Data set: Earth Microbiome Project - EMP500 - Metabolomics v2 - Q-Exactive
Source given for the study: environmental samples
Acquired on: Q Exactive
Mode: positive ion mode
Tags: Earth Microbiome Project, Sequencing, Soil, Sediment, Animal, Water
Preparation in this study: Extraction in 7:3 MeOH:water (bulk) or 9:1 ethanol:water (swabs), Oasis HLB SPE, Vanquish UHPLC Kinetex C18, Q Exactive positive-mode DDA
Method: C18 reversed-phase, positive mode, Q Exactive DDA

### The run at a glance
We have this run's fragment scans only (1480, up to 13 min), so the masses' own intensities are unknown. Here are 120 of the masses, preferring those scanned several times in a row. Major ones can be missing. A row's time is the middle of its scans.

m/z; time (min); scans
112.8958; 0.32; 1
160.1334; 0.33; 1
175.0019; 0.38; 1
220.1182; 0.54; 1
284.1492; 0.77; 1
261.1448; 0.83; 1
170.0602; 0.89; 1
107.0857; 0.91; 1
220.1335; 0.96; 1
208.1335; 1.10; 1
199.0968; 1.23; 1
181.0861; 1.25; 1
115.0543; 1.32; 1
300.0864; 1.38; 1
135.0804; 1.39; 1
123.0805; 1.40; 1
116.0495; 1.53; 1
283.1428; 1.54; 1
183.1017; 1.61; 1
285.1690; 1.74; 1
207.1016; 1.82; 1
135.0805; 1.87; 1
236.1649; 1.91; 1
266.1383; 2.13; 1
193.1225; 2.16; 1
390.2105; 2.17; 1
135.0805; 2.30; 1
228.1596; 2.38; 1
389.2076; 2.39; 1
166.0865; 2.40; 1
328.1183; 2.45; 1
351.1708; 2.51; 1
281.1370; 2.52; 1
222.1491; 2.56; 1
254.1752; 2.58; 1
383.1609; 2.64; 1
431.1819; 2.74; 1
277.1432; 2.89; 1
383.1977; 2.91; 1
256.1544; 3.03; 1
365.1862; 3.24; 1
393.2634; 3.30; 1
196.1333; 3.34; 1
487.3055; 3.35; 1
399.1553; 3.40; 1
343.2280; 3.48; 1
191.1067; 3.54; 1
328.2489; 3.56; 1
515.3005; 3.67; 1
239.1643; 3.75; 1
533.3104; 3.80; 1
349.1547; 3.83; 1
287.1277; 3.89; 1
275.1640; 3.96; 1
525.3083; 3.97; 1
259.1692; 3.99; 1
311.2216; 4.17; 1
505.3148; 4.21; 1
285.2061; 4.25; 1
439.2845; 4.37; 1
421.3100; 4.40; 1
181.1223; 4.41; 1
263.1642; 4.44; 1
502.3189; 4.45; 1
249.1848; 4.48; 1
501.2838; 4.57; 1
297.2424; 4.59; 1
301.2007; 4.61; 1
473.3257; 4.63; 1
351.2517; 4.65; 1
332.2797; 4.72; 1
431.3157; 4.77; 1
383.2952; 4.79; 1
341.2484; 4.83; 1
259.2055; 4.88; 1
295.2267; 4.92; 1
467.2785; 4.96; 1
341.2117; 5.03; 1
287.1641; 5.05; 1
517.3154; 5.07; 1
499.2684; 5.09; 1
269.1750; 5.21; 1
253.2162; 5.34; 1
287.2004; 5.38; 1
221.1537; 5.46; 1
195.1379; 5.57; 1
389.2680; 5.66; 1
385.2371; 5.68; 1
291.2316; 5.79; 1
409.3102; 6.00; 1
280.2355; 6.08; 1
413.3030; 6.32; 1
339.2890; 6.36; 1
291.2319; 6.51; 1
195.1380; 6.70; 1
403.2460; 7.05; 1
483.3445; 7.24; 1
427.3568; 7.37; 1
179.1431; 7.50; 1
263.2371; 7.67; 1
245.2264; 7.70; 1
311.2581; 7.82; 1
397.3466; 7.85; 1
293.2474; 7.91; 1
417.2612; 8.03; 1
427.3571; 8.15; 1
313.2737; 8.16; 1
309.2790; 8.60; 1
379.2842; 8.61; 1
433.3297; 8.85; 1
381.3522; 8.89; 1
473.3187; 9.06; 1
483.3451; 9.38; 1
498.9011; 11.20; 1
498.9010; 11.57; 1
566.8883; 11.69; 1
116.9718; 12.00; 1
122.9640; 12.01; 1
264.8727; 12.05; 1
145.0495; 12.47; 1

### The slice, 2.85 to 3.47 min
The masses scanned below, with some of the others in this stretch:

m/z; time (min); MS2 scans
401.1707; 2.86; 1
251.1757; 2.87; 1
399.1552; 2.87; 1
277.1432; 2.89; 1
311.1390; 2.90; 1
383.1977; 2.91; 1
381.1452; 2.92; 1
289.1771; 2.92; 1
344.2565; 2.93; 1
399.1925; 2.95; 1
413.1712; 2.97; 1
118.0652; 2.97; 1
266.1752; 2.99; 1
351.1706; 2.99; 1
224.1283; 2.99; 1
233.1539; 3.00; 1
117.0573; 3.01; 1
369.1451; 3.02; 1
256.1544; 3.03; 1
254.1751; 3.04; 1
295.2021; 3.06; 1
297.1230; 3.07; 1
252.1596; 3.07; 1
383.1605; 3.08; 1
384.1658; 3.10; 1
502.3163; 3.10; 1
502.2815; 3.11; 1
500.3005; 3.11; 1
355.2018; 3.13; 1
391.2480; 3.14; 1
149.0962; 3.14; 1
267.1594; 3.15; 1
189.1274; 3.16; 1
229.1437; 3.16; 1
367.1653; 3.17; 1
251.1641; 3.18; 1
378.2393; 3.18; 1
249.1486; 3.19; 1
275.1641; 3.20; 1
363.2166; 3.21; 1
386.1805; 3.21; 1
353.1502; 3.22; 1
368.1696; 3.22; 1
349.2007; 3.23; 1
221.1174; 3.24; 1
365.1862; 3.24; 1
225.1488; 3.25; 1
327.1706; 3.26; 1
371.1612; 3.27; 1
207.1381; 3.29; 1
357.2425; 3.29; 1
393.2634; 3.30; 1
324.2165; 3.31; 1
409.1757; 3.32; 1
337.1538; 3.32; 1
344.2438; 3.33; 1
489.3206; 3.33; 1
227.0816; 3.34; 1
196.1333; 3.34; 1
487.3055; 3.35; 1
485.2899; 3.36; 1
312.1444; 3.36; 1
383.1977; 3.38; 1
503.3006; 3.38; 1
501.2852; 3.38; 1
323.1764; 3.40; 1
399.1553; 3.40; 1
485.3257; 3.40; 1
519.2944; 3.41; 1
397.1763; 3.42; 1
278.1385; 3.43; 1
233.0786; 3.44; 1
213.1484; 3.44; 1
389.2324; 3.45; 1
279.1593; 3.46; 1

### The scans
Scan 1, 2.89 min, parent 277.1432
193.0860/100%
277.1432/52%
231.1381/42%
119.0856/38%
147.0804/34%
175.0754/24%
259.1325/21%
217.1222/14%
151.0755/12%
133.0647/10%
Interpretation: Composition C16H21O4+; not identified further. Confidence 1.00.

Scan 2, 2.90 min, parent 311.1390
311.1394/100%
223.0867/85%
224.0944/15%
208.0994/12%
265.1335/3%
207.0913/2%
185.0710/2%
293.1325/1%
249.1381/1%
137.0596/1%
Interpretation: C18H19N2O3+; most likely C18H18N2O3 as [M+H]+. No structure assigned. Confidence 0.93.

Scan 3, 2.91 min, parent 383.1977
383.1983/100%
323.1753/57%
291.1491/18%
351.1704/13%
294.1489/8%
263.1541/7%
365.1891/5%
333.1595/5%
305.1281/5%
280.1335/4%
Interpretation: C22H27N2O4+; most likely C22H26N2O4 as [M+H]+. No structure assigned. Confidence 0.92.

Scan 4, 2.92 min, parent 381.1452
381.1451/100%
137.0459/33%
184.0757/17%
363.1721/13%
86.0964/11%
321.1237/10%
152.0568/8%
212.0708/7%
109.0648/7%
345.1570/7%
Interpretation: Losses from the precursor: C2H4O2 to 321.1237. By mass alone: 137.0459 C5H5N4O+, 109.0648 C7H9O+, 86.0964 C5H12N+.

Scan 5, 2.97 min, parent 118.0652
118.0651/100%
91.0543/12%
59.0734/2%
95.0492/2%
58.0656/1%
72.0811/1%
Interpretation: Composition C8H8N+; not identified further. Confidence 1.00.

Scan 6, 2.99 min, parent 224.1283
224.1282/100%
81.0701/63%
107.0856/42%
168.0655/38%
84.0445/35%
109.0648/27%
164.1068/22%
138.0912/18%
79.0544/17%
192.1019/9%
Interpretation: Composition C12H18NO3+; not identified further. Confidence 0.98.

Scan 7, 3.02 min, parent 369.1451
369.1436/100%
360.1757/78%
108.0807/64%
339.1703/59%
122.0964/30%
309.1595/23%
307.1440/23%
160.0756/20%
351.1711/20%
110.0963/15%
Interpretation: By mass alone: 122.0964 C8H12N+, 110.0963 C7H12N+, 108.0807 C7H10N+.

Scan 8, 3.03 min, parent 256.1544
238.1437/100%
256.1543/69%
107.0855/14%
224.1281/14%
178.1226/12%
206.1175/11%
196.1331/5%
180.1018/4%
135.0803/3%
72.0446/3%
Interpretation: C13H22NO4+; most likely C13H21NO4 as [M+H]+. No structure assigned. Confidence 0.85.

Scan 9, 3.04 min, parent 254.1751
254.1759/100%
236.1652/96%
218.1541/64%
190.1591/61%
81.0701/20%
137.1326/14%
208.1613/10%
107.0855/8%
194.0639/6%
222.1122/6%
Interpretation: C14H24NO3+; most likely C14H23NO3 as [M+H]+. No structure assigned. Confidence 0.78.

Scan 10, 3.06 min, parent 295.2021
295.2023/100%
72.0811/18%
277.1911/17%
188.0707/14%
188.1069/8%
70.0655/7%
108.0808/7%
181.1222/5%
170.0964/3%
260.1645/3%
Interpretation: Losses from the precursor: H2O to 277.1911, H2O + NH3 to 260.1645. Tentative composition C16H27N2O3+. Confidence 0.57.

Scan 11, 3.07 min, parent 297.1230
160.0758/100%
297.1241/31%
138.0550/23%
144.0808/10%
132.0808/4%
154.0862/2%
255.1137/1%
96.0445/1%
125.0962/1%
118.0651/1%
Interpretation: Composition C17H17N2O3+; not identified further. Confidence 0.98.

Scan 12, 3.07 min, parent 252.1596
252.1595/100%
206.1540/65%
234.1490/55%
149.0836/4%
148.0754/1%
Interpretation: C14H22NO3+; most likely C14H21NO3 as [M+H]+. No structure assigned. Confidence 0.93.
Structure candidates for C14H21NO3 [M+H]+, most likely first: CC(C)CC(NCCc1ccc(O)cc1)C(=O)O: 0.10; 8-(5-hydroxy-6-methyl-2-pyridinyl)octanoic acid, Cc1nc(CCCCCCCC(=O)O)ccc1O: 0.06; 2-[(2-hydroxy-2-phenylethyl)amino]-4-methylpentanoic acid, CC(C)CC(NCC(O)c1ccccc1)C(=O)O: 0.05; other: 0.79

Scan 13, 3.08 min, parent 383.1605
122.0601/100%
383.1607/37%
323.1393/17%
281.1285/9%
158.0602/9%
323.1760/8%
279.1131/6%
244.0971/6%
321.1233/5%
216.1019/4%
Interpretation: C21H23N2O5+; most likely C21H22N2O5 as [M+H]+. No structure assigned. Confidence 0.82.
Structure candidates for C21H22N2O5 [M+H]+, most likely first: CCC12CC(O)(C(=O)OC)C3=Nc4ccccc4C34CCN(C(=O)C3OC31)C42: 0.06; C=CC12CC(O)C(=O)N3CCC4(c5ccccc5NC(=O)C4(C(=O)OC)C1)C32: 0.04; other: 0.90

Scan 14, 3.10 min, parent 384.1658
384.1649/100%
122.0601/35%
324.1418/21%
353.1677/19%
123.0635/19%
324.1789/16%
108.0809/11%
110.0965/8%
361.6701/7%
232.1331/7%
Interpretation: By mass alone: 122.0601 C7H8NO+, 110.0965 C7H12N+, 108.0809 C7H10N+.

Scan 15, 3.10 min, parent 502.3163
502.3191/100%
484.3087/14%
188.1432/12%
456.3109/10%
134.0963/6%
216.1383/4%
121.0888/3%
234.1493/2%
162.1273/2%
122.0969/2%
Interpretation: Losses from the precursor: CH2O2 to 456.3109. Tentative composition C29H44NO6+. Confidence 0.56.

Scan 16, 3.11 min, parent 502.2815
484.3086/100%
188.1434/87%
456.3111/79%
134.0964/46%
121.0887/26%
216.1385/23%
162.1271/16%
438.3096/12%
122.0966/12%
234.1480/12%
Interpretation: By mass alone: 134.0964 C9H12N+, 122.0966 C8H12N+.

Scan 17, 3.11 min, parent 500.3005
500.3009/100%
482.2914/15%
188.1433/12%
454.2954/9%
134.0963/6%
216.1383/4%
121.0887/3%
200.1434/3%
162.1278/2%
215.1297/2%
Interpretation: Composition C29H42NO6+; not identified further. Confidence 0.98.

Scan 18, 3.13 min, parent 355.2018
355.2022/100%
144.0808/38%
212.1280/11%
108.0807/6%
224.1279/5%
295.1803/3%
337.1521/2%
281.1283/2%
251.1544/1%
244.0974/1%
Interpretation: Tentative: Yohimbine (C21H26N2O3, [M+H]+), COC(=O)C1C(O)CCC2CN3CCc4c([nH]c5ccccc45)C3CC21, or a close isomer. Compound class: Yohimbine alkaloids.

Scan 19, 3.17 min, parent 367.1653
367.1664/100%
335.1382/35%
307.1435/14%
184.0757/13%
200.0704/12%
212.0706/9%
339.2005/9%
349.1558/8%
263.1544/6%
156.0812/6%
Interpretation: C21H23N2O4+ fits the precursor's mass; [M+H]+ of C21H22N2O4. Structure not assigned.

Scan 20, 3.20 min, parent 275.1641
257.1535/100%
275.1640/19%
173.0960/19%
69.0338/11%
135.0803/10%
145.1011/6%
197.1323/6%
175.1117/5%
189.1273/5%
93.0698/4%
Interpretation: C17H23O3+; most likely C17H22O3 as [M+H]+. No structure assigned. Confidence 0.92.

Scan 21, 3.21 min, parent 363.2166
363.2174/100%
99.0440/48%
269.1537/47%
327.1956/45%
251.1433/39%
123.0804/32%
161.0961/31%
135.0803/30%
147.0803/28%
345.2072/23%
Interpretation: C21H31O5+; most likely C21H30O5 as [M+H]+. No structure assigned. Confidence 0.82.
Structure candidates for C21H30O5 [M+H]+, most likely first: CC12CCC(=O)C=C1CCC1C2C(=O)CC2(C)C1CCC2(O)C(O)CO: 0.21; CC(=O)C1(O)CCC2C3CC(O)C4=CC(=O)CCC4(C)C3C(O)CC21C: 0.08; CC12CCC(=O)C=C1CCC1(O)C2CCC2(C)C1CCC2(O)C(=O)CO: 0.06; CC12CCC(=O)C=C1CCC1C3CCC(O)(C(=O)CO)C3(C)CCC12O: 0.05; Poststerone, CC(=O)C1CCC2(O)C3=CC(=O)C4CC(O)C(O)CC4(C)C3CCC12C: 0.04; other: 0.56

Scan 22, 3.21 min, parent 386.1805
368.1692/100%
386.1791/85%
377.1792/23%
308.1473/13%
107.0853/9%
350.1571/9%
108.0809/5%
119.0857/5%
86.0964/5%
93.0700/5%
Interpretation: Tentative composition C18H28NO8+. Confidence 0.55.

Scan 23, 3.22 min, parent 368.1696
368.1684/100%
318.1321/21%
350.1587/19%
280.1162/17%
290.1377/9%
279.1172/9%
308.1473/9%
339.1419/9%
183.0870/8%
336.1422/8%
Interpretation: Losses from the precursor: H2O to 350.1587, C2H4O2 to 308.1473.

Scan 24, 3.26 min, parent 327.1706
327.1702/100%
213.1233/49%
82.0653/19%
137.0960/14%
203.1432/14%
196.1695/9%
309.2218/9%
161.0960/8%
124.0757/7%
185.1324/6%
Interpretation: Tentative composition C19H23N2O3+. Confidence 0.55.

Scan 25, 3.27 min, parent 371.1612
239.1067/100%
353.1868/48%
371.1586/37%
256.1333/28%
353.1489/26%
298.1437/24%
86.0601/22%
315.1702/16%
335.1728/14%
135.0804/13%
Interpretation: Tentative composition C20H23N2O5+. A better scan would help confirm this. Confidence 0.71.

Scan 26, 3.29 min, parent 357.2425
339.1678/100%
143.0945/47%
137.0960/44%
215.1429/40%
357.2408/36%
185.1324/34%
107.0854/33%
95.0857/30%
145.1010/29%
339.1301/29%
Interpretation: Tentative composition C23H33O3+. Confidence 0.84.
Structure candidates for C23H32O3 [M+H]+, most likely first: 16-Dehydropregnenolone acetate, CC(=O)OC1CCC2(C)C(=CCC3C2CCC2(C)C(C(C)=O)=CCC32)C1: 0.07; 3-Methoxypregna-3,5-diene-21,17alpha-carbolactone, COC1=CC2=CCC3C(CCC4(C)C3CCC43CCC(=O)O3)C2(C)CC1: 0.04; C=C1CC2C3CC=C4C=C(OC)CCC4(C)C3CCC2(C)C1(O)C(C)=O: 0.04; other: 0.85

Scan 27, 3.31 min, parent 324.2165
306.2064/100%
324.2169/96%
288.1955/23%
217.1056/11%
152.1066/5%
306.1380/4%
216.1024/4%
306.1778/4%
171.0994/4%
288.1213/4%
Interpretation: C18H30NO4+; most likely C18H29NO4 as [M+H]+. No structure assigned. Confidence 0.92.

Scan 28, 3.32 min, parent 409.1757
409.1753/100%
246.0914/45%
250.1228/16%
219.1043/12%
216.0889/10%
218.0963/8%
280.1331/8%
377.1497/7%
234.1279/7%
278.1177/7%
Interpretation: Losses from the precursor: CH4O to 377.1497, C5H7NO3 to 280.1331. Tentative composition C23H25N2O5+. Confidence 0.55.
Structure candidates for C23H24N2O5 [M+H]+, most likely first: COc1cc2c3c4c(c(COC(C)=O)c5c3n(c2cc1OC)C(=O)CC5)CNCC4: 0.19; other: 0.81

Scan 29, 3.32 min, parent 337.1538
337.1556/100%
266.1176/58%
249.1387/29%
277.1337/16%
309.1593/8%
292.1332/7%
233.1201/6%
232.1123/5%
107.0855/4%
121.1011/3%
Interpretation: Losses from the precursor: CO to 309.1593, CH3NO to 292.1332, C2H4O2 to 277.1337. By mass alone: 107.0855 C8H11+. Tentative formulas, best first: C20H21N2O3+, score 0.20.

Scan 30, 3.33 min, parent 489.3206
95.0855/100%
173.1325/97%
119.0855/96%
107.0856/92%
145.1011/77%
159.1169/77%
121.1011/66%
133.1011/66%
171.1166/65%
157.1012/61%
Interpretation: Composition C29H45O6+; not identified further. This ion alone may not settle the call. Confidence 0.93.

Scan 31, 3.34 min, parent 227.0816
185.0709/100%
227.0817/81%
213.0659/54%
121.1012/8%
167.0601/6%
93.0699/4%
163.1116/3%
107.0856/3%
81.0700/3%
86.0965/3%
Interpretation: C13H11N2O2+; most likely C13H10N2O2 as [M+H]+. No structure assigned. Confidence 0.99.
Structure candidates for C13H10N2O2 [M+H]+, most likely first: methyl 9H-pyrido[3,4-b]indole-3-carboxylate, COC(=O)c1cc2c(cn1)[nH]c1ccccc12: 0.42; COC(=O)c1nccc2c1[nH]c1ccccc12: 0.16; methyl 1H-benzo[f]benzimidazole-2-carboxylate, COC(=O)c1nc2cc3ccccc3cc2[nH]1: 0.04; other: 0.38

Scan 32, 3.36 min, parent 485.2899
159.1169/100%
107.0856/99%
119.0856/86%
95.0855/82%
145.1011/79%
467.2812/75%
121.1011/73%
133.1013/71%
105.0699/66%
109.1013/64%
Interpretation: Composition C29H41O6+; not identified further. Confidence 1.00.

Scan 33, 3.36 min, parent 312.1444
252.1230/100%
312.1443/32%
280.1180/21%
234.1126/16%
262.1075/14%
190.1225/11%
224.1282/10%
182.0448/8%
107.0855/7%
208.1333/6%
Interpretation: C15H22NO6+; most likely C15H21NO6 as [M+H]+. No structure assigned. Confidence 0.88.
Structure candidates for C15H21NO6 [M+H]+, most likely first: Domoic acid, CC(=CC=CC(C)C(=O)O)C1CNC(C(=O)O)C1CC(=O)O: 0.17; COC(=O)CCC(O)=C1C(=O)CC(C)(C)CC1=NCC(=O)O: 0.10; other: 0.73

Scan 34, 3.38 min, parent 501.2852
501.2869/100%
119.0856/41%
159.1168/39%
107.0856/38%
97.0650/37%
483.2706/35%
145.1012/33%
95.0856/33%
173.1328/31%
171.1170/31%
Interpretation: Precursor ion composition C29H41O7+; no structure assigned.

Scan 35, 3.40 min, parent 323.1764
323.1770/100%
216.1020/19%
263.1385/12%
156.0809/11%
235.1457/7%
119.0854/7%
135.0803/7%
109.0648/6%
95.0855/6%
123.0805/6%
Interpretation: By mass alone: 156.0809 C11H10N+, 119.0854 C9H11+, 109.0648 C7H9O+, 95.0855 C7H11+.

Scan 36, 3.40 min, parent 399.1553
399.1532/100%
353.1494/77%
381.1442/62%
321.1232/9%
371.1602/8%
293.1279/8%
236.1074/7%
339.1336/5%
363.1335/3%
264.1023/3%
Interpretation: C21H23N2O6+; most likely C21H22N2O6 as [M+H]+. No structure assigned. Confidence 0.95.

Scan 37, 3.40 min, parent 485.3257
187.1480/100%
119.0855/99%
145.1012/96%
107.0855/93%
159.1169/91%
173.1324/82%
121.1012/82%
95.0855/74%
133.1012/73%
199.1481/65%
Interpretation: Level 3: related to the [M+H-H2O]+ ion of Alisol F 24-acetate, CC(=O)OC(C1CC(C)C2=C3CC(O)C4C5(C)CCC(=O)C(C)(C)C5CCC4(C)C3(C)CC2O1)C(C)(C)O, with -C2H4 (-28.0313 Da). That gives C30H45O5+. The formula is firmer than the structure.

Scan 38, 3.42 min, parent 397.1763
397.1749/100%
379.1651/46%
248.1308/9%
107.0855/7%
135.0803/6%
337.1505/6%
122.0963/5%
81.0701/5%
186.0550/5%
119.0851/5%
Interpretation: Tentative composition C22H25N2O5+. Confidence 0.76.

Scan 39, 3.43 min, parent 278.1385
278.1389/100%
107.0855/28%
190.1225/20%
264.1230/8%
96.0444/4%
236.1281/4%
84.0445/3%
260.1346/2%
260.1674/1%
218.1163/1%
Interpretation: Composition C15H20NO4+; not identified further. Confidence 0.99.

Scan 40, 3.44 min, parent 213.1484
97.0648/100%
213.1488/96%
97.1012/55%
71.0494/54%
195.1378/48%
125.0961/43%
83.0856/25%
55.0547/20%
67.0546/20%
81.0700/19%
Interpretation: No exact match. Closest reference: 12-Hydroxy lauric acid, O=C(O)CCCCCCCCCCCO ([M+H-H2O]+ 199.1693), shifted by +13.9793 (+O -H2). Ion formula C12H21O3+. Treat the relationship as a lead only.

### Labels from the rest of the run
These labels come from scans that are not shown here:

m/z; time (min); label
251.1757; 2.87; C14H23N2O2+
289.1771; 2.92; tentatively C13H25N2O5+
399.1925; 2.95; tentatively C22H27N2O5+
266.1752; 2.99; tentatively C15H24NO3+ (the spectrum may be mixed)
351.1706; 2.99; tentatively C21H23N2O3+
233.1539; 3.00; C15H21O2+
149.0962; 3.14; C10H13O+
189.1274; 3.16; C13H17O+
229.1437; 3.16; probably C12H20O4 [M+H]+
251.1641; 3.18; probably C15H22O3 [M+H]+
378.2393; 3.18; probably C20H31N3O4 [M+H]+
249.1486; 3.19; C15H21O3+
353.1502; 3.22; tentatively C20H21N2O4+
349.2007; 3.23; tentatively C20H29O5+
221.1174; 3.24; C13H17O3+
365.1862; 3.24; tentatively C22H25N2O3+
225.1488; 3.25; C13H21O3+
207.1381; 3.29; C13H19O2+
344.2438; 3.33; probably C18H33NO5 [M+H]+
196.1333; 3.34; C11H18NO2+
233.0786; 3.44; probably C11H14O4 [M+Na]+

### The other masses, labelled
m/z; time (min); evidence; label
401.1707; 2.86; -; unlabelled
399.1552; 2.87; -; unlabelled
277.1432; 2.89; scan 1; C16H21O4+
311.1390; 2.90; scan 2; probably C18H18N2O3 [M+H]+
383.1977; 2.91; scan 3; probably C22H26N2O4 [M+H]+
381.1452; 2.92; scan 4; unlabelled
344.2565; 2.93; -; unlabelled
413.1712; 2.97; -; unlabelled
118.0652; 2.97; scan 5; C8H8N+
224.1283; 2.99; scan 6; C12H18NO3+
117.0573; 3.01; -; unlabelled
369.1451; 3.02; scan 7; unlabelled
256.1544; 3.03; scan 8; probably C13H21NO4 [M+H]+
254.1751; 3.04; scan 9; probably C14H23NO3 [M+H]+
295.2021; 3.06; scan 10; tentatively C16H27N2O3+
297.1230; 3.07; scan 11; C17H17N2O3+
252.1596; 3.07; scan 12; probably C14H21NO3 [M+H]+
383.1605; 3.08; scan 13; probably C21H22N2O5 [M+H]+
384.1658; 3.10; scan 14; unlabelled
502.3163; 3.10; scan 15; tentatively C29H44NO6+
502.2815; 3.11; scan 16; unlabelled
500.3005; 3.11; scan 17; C29H42NO6+
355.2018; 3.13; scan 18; tentatively Yohimbine or an isomer, C21H26N2O3 [M+H]+
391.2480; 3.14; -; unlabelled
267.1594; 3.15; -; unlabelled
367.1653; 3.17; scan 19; probably C21H22N2O4 [M+H]+
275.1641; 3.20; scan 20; probably C17H22O3 [M+H]+
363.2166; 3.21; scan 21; probably C21H30O5 [M+H]+
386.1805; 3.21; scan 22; tentatively C18H28NO8+
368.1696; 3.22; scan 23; unlabelled
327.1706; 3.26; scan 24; tentatively C19H23N2O3+
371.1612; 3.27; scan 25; tentatively C20H23N2O5+
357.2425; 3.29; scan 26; tentatively C23H33O3+
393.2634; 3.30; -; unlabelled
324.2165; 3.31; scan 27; probably C18H29NO4 [M+H]+
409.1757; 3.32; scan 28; tentatively C23H25N2O5+
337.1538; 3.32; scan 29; unlabelled
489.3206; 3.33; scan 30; probably C29H45O6+
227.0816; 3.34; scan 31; probably C13H10N2O2 [M+H]+
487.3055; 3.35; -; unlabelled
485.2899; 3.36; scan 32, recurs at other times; C29H41O6+ (perhaps background, or a peak's tail)
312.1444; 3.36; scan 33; probably C15H21NO6 [M+H]+
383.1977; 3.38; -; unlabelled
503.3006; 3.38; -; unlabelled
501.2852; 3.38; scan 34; C29H41O7+
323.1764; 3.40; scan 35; unlabelled
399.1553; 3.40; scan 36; probably C21H22N2O6 [M+H]+
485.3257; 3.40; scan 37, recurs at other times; C30H45O5+ (perhaps background, or a peak's tail)
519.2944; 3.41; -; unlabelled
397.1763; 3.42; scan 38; tentatively C22H25N2O5+
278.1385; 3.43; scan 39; C15H20NO4+
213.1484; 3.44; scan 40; C12H21O3+
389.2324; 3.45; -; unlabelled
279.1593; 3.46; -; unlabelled